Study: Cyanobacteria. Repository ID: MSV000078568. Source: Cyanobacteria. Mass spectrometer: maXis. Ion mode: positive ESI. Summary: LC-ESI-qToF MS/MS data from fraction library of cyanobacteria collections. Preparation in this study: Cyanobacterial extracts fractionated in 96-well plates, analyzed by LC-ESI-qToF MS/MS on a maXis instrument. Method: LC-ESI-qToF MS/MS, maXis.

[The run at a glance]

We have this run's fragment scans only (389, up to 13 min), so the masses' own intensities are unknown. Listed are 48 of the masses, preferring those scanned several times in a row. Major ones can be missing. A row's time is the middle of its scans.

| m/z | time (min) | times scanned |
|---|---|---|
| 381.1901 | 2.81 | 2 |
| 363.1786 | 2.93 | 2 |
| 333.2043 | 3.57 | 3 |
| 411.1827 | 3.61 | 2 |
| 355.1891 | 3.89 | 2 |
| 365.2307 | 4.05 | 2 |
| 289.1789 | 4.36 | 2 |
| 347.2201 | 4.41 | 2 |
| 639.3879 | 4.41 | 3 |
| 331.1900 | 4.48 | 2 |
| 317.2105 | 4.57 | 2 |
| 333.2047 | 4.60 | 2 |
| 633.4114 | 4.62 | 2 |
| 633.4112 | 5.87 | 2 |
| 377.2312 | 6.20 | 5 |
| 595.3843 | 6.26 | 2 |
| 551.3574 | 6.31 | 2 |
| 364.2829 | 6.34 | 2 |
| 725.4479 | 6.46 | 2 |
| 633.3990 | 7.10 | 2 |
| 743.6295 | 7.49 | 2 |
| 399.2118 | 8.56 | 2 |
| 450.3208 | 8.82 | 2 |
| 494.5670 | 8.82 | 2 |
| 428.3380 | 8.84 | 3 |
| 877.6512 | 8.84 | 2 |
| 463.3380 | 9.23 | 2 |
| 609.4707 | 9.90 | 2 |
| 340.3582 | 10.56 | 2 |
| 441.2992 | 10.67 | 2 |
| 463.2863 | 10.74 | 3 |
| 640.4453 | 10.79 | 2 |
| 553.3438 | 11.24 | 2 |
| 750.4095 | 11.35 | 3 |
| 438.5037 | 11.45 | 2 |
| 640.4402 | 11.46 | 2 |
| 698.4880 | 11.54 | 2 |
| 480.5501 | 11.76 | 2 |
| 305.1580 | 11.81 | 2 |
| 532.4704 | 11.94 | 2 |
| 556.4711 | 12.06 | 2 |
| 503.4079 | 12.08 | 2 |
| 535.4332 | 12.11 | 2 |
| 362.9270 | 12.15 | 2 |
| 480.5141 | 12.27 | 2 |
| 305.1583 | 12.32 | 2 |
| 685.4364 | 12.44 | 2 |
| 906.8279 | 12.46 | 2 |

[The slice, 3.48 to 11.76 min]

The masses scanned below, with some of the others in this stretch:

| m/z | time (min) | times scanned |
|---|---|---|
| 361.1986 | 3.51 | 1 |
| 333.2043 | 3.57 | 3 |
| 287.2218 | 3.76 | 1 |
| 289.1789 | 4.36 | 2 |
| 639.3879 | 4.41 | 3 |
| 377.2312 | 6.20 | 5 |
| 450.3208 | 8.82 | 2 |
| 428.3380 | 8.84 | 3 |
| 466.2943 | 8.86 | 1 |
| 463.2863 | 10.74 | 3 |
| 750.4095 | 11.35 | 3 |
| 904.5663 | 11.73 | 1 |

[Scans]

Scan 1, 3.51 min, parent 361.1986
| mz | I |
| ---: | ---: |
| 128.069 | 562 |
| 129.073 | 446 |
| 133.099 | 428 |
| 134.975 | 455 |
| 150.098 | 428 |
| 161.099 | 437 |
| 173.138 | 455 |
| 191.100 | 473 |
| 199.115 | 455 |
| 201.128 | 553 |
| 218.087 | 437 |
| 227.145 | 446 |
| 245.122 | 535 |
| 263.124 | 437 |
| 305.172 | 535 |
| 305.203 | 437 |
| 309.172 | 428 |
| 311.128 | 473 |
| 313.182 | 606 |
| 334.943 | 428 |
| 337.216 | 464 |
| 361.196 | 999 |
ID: Best ion formula, uncertain: C19H30NaO5+. Another ion of the same compound would help confirm this. Much of the strong signal is not assigned to this ion.

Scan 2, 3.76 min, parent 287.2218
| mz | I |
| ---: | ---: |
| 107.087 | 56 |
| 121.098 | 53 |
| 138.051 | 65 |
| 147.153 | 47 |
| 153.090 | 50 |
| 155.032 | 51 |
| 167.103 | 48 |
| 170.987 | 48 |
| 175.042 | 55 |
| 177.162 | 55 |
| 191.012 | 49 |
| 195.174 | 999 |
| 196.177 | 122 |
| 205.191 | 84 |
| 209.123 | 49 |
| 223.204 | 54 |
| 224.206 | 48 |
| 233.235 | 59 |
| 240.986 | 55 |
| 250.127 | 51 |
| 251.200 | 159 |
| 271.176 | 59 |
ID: Best ion formula, uncertain: C16H31O4+.
Fragment ions:
  251.200 = C16H27O2+ (2 H2O lost)
  223.204 = C15H27O+ (CH2O2 + H2O lost)
  195.174 = C13H23O+ (C3H8O3 lost)
  177.162 = C13H21+
  153.090 = C9H13O2+
  107.087 = C8H11+

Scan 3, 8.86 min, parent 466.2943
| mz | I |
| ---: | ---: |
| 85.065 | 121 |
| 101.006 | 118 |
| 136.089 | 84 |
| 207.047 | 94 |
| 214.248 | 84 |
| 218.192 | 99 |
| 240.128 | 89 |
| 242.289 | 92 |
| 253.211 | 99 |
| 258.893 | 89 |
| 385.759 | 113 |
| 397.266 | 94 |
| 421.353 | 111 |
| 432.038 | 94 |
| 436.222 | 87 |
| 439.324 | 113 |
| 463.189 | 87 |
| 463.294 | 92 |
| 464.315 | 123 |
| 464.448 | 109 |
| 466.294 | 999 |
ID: Composition C24H45KNO5+; not identified further. Another ion of the same compound would help confirm this.

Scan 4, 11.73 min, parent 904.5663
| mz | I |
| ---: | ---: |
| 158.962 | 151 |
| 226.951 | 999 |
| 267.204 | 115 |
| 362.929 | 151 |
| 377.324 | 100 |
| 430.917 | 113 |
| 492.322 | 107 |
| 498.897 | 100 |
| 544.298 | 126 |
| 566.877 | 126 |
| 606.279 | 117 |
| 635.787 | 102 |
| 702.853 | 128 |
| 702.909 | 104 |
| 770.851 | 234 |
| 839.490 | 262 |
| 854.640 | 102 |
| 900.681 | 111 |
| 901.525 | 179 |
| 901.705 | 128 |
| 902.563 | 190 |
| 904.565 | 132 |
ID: Best ion formula, uncertain: C55H75N4O7+. What was isolated is the M+1 isotope of that ion.

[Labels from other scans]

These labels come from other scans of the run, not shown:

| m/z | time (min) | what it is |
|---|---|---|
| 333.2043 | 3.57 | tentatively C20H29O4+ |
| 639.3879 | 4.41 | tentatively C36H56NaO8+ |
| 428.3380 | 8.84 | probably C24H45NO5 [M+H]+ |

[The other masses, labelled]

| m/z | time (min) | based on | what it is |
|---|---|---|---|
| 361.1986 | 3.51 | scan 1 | tentatively C19H30NaO5+ (the spectrum may be mixed) |
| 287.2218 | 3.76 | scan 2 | tentatively C16H31O4+ |
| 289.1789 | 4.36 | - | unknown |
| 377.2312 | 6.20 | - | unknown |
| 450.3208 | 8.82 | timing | probably [M+Na]+ of the molecule that gives 428.3380 (C24H45NO5) |
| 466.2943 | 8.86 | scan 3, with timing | probably [M+K]+ of the molecule that gives 428.3380 (C24H45NO5) |
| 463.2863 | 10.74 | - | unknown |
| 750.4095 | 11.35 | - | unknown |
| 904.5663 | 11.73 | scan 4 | perhaps an isotope peak of C55H75N4O7+ |

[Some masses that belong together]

- At 8.84 min, 3 masses probably come from one molecule, C24H45NO5: 428.3380 [M+H]+, 450.3208 [M+Na]+ and 466.2943 [M+K]+.